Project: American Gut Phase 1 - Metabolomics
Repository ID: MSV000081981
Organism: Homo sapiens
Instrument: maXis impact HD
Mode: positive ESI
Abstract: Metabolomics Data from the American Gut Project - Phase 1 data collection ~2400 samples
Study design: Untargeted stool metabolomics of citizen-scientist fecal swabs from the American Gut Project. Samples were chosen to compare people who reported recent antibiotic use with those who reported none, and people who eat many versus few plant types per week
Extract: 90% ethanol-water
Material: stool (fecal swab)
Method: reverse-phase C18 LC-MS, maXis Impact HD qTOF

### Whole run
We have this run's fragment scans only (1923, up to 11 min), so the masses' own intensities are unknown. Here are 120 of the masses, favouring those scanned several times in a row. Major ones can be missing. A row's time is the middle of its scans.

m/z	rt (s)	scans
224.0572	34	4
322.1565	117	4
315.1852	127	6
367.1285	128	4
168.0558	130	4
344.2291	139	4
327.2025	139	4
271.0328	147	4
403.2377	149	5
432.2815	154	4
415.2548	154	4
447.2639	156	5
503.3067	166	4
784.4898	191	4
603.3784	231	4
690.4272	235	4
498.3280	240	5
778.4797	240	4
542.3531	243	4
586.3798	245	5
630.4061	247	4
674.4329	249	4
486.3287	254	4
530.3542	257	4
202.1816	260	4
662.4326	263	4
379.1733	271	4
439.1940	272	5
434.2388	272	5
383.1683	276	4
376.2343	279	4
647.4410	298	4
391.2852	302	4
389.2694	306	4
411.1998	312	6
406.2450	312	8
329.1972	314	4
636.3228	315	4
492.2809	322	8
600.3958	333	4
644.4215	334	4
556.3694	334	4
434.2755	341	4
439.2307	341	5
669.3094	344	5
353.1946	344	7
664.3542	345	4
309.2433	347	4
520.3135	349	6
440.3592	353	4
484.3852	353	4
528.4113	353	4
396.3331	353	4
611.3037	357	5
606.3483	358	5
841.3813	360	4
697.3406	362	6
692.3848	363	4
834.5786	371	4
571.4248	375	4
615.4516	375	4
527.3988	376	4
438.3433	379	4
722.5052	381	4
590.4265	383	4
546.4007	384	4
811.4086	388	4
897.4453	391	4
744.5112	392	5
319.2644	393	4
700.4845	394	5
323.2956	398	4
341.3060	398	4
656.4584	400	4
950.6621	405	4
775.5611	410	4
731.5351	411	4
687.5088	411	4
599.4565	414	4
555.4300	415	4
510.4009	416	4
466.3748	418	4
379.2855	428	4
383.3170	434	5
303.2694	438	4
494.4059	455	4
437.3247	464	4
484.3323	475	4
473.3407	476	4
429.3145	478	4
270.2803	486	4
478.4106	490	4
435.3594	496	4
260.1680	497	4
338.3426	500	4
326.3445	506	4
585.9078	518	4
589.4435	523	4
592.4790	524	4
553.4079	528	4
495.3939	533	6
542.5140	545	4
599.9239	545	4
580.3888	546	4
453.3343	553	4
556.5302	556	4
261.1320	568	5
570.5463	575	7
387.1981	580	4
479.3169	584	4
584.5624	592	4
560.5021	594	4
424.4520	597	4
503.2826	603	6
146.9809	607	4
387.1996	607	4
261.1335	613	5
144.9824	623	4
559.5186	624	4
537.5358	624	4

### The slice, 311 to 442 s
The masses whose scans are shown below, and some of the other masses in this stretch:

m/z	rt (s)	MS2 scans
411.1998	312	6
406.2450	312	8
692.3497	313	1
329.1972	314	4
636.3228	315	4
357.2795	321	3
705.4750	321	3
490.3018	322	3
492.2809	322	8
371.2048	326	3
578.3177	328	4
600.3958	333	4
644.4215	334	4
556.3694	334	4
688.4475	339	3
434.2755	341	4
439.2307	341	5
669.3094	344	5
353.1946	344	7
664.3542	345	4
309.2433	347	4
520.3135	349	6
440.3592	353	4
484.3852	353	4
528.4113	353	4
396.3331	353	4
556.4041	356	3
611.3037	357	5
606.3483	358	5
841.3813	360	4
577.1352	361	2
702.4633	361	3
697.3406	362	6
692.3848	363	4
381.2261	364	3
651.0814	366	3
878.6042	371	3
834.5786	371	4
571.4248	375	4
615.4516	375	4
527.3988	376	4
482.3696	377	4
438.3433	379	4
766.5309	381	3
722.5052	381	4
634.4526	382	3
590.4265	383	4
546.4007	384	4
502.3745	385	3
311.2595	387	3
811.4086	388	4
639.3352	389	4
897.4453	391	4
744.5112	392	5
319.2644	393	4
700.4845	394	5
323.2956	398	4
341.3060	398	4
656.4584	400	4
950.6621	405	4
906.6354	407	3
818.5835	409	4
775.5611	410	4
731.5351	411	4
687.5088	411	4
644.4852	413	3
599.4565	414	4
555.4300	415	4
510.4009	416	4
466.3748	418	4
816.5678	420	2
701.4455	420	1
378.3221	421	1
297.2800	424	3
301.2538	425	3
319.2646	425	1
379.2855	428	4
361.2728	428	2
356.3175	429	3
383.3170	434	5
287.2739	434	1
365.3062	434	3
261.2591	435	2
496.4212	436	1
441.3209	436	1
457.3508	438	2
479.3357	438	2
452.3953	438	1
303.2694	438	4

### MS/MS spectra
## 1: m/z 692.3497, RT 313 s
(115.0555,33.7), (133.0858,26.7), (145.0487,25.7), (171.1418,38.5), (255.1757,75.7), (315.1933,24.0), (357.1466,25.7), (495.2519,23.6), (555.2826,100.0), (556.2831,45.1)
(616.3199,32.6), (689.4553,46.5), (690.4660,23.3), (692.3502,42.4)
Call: Ion formula probably C32H54NO15+. Another ion of the same compound would help confirm this.

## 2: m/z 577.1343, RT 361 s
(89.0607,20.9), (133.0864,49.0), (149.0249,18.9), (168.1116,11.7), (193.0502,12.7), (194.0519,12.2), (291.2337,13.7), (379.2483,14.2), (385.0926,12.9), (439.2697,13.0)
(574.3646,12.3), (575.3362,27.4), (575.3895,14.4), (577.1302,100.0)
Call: Assigned product ions: 385.0926 C20H17O8+, 193.0502 C10H9O4+. Ion formula probably C30H25O12+.

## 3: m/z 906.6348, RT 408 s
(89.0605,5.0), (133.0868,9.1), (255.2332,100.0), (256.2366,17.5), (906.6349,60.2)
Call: Ion formula probably C44H92NO17+. Another ion of the same compound would help confirm this.

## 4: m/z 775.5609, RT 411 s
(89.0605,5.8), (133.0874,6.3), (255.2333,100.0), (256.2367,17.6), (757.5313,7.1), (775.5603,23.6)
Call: Ion formula probably C39H81O14+. The selected precursor is its M+2 isotope peak.

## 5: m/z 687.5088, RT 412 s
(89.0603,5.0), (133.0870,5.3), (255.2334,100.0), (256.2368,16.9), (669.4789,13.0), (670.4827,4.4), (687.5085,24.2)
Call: Ion formula probably C35H73O12+. The selected precursor is its M+2 isotope peak.

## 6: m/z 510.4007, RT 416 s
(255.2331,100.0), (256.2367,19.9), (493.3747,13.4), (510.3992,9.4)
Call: Precursor loses NH3 to 493.3747. Ion formula probably C26H56NO8+. This spectrum alone may not be enough to confirm it.

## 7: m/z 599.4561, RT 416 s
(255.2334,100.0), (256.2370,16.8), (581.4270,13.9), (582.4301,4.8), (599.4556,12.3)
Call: Ion formula probably C31H65O10+. The selected precursor is its M+2 isotope peak.

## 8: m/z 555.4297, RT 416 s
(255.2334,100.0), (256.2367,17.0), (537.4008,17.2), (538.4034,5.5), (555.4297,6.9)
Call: Ion formula probably C29H61O9+. The selected precursor is its M+2 isotope peak.

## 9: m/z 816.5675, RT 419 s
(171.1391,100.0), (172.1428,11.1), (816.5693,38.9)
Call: Composition C40H82NO15+; not identified further. A better scan would help confirm this.

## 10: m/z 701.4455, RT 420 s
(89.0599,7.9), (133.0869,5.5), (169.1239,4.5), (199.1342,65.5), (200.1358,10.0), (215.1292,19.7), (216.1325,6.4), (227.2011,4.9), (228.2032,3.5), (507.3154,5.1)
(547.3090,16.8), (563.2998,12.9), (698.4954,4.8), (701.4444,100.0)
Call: Ion formula probably C35H66NaO12+. Another ion of the same compound would help confirm this.

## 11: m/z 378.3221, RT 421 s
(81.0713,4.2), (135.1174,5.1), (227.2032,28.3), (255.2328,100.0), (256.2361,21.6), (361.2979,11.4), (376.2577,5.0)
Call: Ion C20H44NO5+, likely [M+NH4]+ of C20H40O5; structure open. Much of the strong signal is not assigned to this ion.

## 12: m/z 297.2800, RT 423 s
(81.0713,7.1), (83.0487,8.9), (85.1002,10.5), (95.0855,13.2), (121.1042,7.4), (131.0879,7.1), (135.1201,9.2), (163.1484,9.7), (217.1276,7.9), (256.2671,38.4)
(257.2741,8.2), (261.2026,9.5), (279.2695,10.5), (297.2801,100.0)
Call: Precursor loses H2O to 279.2695. Composition C19H37O2+; not identified further. A better scan would help confirm this.

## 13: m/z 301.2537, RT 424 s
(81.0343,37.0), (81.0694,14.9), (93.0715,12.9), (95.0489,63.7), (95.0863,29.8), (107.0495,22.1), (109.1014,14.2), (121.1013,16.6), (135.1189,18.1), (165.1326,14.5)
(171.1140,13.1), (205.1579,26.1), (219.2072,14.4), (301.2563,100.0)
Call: Ranked ion formulas (unconfirmed): C21H33O+ 0.77. If C21H33O+: fragment formulas: 205.1579 C14H21O+, 95.0863 C7H11+, 95.0489 C6H7O+.

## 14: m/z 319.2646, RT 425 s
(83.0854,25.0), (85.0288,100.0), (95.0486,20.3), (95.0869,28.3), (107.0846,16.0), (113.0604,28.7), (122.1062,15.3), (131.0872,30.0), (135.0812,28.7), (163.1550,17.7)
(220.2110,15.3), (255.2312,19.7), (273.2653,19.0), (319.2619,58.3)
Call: Ion formula probably C21H35O2+.

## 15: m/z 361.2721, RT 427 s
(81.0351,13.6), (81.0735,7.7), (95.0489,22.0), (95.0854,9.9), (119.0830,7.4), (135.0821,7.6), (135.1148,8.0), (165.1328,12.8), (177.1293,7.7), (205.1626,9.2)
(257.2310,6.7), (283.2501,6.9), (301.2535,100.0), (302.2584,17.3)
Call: Ion formula probably C23H37O3+. Another ion of the same compound would help confirm this. Estimated probability 0.72.

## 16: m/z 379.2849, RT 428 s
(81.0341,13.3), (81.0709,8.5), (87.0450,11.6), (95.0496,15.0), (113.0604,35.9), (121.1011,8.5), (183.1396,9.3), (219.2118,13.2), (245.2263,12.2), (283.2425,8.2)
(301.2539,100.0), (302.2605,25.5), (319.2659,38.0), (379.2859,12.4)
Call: Assigned product ions: 301.2539 C21H33O+, 113.0604 C6H9O2+. [M+H]+ of C23H38O4; a weak lead is Persenone A, CCCCCC=CCC=CCCCCCC=CC(=O)CC(O)COC(C)=O or something close to it. Estimated probability 0.51.

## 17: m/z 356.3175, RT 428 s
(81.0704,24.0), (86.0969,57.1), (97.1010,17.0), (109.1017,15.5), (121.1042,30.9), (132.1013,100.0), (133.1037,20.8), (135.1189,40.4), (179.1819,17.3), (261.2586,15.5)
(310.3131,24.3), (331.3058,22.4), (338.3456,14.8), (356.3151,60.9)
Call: Peaks explained: 132.1013 C6H14NO2+, 86.0969 C5H12N+, 81.0704 C6H9+. Ion formula probably C21H42NO3+. Estimated probability 0.86.
Ranked candidates for C21H41NO3 [M+H]+:
3-methyl-2-(pentadecanoylamino)pentanoic acid, CCCCCCCCCCCCCCC(=O)NC(C(=O)O)C(C)CC (20%)
other (80%)

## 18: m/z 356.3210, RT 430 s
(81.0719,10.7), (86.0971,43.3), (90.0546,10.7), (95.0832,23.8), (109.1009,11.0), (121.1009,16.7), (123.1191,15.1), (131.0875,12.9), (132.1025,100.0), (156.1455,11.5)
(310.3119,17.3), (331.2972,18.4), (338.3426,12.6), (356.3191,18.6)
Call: Small ions: 132.1025 C6H14NO2+, 121.1009 C9H13+, 109.1009 C8H13+, 90.0546 C3H8NO2+, 86.0971 C5H12N+. Often a marker: 86.0971 (leucine or isoleucine immonium); isomers are possible.

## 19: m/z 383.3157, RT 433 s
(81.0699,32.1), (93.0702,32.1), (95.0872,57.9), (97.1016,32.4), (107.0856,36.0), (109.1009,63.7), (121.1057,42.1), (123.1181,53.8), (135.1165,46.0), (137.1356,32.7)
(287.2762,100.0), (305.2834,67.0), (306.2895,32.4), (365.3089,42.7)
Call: Ion formula probably C23H43O4+. Another ion of the same compound would help confirm this.

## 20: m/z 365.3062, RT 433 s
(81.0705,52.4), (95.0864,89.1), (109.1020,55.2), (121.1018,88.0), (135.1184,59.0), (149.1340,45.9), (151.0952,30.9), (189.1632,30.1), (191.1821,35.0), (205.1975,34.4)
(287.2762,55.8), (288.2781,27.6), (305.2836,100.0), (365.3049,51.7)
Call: Precursor loses C2H4O2 to 305.2836. Composition C23H41O3+; not identified further. A better scan would help confirm this.

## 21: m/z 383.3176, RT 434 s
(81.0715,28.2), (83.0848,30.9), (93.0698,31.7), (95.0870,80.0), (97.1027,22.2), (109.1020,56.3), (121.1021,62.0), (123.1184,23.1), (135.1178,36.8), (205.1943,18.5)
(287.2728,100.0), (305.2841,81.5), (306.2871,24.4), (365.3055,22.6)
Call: Precursor loses H2O to 365.3055. Ion formula probably C23H43O4+. Another ion of the same compound would help confirm this.

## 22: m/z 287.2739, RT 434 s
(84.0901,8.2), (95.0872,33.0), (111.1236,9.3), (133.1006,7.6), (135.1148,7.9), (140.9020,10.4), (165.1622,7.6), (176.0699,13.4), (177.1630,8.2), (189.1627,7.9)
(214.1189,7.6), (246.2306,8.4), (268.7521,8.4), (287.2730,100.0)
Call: Ion formula probably C21H35+. A better scan would help confirm this.

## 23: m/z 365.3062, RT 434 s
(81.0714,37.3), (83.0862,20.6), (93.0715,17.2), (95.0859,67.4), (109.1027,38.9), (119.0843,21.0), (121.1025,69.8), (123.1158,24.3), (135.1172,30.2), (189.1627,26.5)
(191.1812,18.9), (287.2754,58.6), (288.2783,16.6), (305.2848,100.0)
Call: Precursor loses C2H4O2 to 305.2848. Composition C23H41O3+; not identified further. A better scan would help confirm this.

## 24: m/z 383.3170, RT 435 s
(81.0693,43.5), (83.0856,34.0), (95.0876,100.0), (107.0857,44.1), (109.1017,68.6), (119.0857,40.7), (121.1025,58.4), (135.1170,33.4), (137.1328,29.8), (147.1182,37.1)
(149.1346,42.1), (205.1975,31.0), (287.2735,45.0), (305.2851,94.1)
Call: Ion C23H43O4+, likely [M+H]+ of C23H42O4; structure open. Estimated probability 0.92.
Ranked candidates for C23H42O4 [M+H]+:
2,4-dihydroxyhenicosa-12,15-dienyl acetate, CCCCCC=CCC=CCCCCCCCC(O)CC(O)COC(C)=O (37%)
other (63%)

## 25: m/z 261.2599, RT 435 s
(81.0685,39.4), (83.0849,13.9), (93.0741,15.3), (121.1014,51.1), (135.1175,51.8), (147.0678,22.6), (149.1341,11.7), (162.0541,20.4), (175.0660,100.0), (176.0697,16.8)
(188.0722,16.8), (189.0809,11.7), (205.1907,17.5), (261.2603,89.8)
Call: Small ions: 135.1175 C10H15+, 121.1014 C9H13+.

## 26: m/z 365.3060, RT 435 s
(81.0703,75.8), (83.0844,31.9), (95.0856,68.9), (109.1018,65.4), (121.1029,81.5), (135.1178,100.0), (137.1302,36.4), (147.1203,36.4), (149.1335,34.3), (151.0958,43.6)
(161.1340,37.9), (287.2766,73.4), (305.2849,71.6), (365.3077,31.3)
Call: Elutes with scan 24, and together they fit one molecule, C23H42O4, as [M+H]+ there and [M+H-H2O]+ here. That would make the ion C23H41O3+.

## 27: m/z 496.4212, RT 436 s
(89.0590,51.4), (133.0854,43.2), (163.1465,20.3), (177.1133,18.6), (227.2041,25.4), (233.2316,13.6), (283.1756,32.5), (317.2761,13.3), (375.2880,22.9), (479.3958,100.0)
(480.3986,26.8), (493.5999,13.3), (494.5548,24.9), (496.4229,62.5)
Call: Precursor loses NH3 to 479.3958. Fragments: 479.3958 C26H55O7+, 283.1756 C12H27O7+. Ion C26H58NO7+, likely [M+NH4]+ of C26H54O7; structure open. Estimated probability 0.74.
Ranked candidates for C26H54O7 [M+NH4]+:
3,6,9,12,15,18-Hexaoxadotriacontan-1-ol, CCCCCCCCCCCCCCOCCOCCOCCOCCOCCOCCO (38%)
CCCCCCCCCCOCCOCCOCCOCCOCCOCCCCCCO (4%)
CCCCCCCCOCCOCCOCCOCCOCCOCCOCCCCCC (4%)
other (54%)

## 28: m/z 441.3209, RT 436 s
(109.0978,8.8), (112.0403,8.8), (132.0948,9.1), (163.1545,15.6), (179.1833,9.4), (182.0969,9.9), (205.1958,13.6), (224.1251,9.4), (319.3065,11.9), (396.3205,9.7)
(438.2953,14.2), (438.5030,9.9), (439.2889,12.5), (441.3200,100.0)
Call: Ion formula probably C25H45O6+. A better scan would help confirm this.

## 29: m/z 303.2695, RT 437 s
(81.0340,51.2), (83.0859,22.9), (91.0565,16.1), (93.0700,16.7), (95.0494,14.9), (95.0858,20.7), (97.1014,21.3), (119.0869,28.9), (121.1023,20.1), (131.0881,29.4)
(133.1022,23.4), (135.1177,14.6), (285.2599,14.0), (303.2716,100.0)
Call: Small ions: 97.1014 C7H13+, 95.0858 C7H11+, 93.0700 C7H9+, 83.0859 C6H11+, 81.0340 C5H5O+.

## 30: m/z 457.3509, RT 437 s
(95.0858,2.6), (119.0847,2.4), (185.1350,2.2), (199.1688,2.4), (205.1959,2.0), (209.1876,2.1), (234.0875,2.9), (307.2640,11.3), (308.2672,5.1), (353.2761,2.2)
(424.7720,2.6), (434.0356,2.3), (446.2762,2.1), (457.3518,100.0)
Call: Ion formula probably C26H49O6+. A better scan would help confirm this.

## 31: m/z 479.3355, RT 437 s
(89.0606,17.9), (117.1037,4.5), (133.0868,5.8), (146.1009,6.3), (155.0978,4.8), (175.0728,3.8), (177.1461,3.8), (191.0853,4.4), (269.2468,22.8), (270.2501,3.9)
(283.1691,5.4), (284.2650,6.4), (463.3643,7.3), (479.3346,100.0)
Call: Ion formula probably C28H47O6+. A better scan would help confirm this.

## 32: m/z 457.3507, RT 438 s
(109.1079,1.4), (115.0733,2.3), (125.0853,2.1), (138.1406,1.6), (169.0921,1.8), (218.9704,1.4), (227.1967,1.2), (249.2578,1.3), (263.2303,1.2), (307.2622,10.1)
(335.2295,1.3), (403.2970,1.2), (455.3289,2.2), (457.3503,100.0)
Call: Ion formula probably C26H49O6+. A better scan would help confirm this.

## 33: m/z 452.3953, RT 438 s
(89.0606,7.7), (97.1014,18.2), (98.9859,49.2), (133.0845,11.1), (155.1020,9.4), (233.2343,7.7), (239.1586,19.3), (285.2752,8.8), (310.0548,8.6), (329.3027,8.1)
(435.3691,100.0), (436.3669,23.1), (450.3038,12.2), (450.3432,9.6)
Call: Precursor loses NH3 to 435.3691. Ion C24H54NO6+, likely [M+NH4]+ of C24H50O6; structure open. A better scan would help confirm this. Estimated probability 0.90.
Ranked candidates for C24H50O6 [M+NH4]+:
CCCCCCCCCCCCCCOCCOCCOCCOCCOCCO (42%)
other (58%)

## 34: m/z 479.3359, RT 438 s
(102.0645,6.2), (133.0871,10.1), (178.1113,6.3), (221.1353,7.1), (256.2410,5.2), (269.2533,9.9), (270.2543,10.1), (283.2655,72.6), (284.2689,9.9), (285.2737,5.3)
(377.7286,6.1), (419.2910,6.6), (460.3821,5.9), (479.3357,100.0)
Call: Comes out with scan 33, and together they fit one molecule, C24H50O6, as [M+NH4]+ there and [M+2Na-H]+ here. Without that clue: Ion formula probably C28H47O6+. A better scan would help confirm this.

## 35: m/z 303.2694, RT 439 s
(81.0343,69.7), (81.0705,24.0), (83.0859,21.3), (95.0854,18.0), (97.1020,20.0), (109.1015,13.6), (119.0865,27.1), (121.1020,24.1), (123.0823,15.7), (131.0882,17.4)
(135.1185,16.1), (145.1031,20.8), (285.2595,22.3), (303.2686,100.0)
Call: Precursor loses H2O to 285.2595. Assigned product ions: 81.0705 C6H9+, 81.0343 C5H5O+. Composition C21H35O+; not identified further.

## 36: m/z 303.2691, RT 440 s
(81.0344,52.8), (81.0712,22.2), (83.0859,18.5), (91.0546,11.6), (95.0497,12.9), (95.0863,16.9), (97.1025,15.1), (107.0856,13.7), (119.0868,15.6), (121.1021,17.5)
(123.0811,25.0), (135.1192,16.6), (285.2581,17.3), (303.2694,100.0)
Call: Precursor loses H2O to 285.2581. Composition C21H35O+; not identified further. A better scan would help confirm this.

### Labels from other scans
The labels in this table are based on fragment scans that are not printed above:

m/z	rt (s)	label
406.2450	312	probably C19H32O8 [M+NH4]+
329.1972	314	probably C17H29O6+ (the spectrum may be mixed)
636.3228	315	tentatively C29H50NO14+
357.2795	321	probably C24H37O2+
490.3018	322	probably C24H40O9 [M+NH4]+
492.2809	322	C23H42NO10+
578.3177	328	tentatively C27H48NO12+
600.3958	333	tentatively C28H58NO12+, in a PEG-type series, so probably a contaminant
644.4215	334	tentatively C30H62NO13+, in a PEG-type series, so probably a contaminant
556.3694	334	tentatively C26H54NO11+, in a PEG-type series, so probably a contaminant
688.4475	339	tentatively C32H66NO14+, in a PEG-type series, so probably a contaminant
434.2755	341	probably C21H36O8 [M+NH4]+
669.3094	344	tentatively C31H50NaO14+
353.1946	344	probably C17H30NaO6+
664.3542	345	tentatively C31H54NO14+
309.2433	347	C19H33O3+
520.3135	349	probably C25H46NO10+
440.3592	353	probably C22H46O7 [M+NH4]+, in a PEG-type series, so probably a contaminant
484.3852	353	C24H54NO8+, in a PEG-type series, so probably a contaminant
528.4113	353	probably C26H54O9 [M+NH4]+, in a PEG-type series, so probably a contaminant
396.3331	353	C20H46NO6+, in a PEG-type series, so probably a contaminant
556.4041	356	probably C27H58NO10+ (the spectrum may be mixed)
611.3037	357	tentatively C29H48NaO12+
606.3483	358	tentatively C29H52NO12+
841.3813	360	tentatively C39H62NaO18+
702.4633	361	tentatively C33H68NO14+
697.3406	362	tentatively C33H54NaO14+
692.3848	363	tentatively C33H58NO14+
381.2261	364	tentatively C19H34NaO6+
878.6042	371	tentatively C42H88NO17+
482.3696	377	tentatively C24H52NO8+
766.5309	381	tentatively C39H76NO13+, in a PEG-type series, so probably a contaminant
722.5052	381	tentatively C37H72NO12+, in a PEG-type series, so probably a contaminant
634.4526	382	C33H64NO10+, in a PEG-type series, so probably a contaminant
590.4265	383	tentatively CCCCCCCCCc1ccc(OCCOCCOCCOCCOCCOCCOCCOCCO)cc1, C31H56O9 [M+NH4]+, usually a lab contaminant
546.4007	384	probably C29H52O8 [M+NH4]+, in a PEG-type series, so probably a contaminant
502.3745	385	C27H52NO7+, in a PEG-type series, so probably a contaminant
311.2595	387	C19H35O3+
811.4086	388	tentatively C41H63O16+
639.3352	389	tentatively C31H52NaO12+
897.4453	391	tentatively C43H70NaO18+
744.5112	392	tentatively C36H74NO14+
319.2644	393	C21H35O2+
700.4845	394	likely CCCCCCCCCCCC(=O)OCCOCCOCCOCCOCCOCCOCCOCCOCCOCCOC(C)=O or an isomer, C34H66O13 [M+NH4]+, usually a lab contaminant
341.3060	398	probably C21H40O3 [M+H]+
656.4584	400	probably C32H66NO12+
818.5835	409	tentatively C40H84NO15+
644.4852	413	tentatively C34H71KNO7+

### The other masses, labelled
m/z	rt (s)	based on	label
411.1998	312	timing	probably [M+Na]+ of the molecule that gives 406.2450 (C19H32O8)
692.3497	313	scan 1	tentatively C32H54NO15+
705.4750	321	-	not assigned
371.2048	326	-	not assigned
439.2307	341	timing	probably [M+Na]+ of the molecule that gives 434.2755 (C21H36O8)
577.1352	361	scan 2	tentatively C30H25O12+
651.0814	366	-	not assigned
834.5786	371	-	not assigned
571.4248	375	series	probably an ethoxylated polymer, in a series 44.026 Da apart in neutral mass
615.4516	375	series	probably an ethoxylated polymer, in a series 44.026 Da apart in neutral mass
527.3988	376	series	probably an ethoxylated polymer, in a series 44.026 Da apart in neutral mass
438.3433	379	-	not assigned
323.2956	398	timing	probably [M+H-H2O]+ of the molecule that gives 341.3060 (C21H40O3)
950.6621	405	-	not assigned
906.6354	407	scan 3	tentatively C44H92NO17+
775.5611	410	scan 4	perhaps an isotope peak of C39H81O14+
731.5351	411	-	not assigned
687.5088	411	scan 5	perhaps an isotope peak of C35H73O12+
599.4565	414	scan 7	perhaps an isotope peak of C31H65O10+
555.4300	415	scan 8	perhaps an isotope peak of C29H61O9+
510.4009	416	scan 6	tentatively C26H56NO8+
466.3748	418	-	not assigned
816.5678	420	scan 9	probably C40H82NO15+
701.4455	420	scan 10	tentatively C35H66NaO12+
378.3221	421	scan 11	probably C20H40O5 [M+NH4]+ (the spectrum may be mixed)
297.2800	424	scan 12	probably C19H37O2+
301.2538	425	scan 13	not assigned
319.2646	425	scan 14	tentatively C21H35O2+
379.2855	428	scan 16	tentatively Persenone A or an isomer, C23H38O4 [M+H]+
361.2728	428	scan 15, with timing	probably [M+H-H2O]+ of the molecule that gives 379.2855 (tentatively Persenone A or an isomer)
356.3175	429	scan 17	tentatively C21H42NO3+
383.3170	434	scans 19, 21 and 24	probably C23H42O4 [M+H]+
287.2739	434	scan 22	tentatively C21H35+
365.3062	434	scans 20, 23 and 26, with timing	probably [M+H-H2O]+ of the molecule that gives 383.3170 (C23H42O4)
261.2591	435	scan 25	not assigned
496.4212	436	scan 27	probably C26H54O7 [M+NH4]+
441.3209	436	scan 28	tentatively C25H45O6+
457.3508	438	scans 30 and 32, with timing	tentatively C26H49O6+, though it may just be [M+Na]+ of the molecule that gives 452.3953 (C24H50O6)
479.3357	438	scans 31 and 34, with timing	tentatively C28H47O6+, though it may just be [M+2Na-H]+ of the molecule that gives 452.3953 (C24H50O6)
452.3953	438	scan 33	probably C24H50O6 [M+NH4]+
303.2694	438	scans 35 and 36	probably C21H35O+

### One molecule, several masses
- At 312 s, 2 masses probably come from one molecule, C19H32O8: 406.2450 [M+NH4]+ and 411.1998 [M+Na]+.
- At 341 s, 2 masses probably come from one molecule, C21H36O8: 434.2755 [M+NH4]+ and 439.2307 [M+Na]+.
- At 398 s, 2 masses probably come from one molecule, C21H40O3: 341.3060 [M+H]+ and 323.2956 [M+H-H2O]+.
- At 428 s, 2 masses probably come from one molecule, tentatively Persenone A or an isomer (C23H38O4): 379.2855 [M+H]+ and 361.2728 [M+H-H2O]+.
- At 434 s, 2 masses probably come from one molecule, C23H42O4: 383.3170 [M+H]+ and 365.3062 [M+H-H2O]+.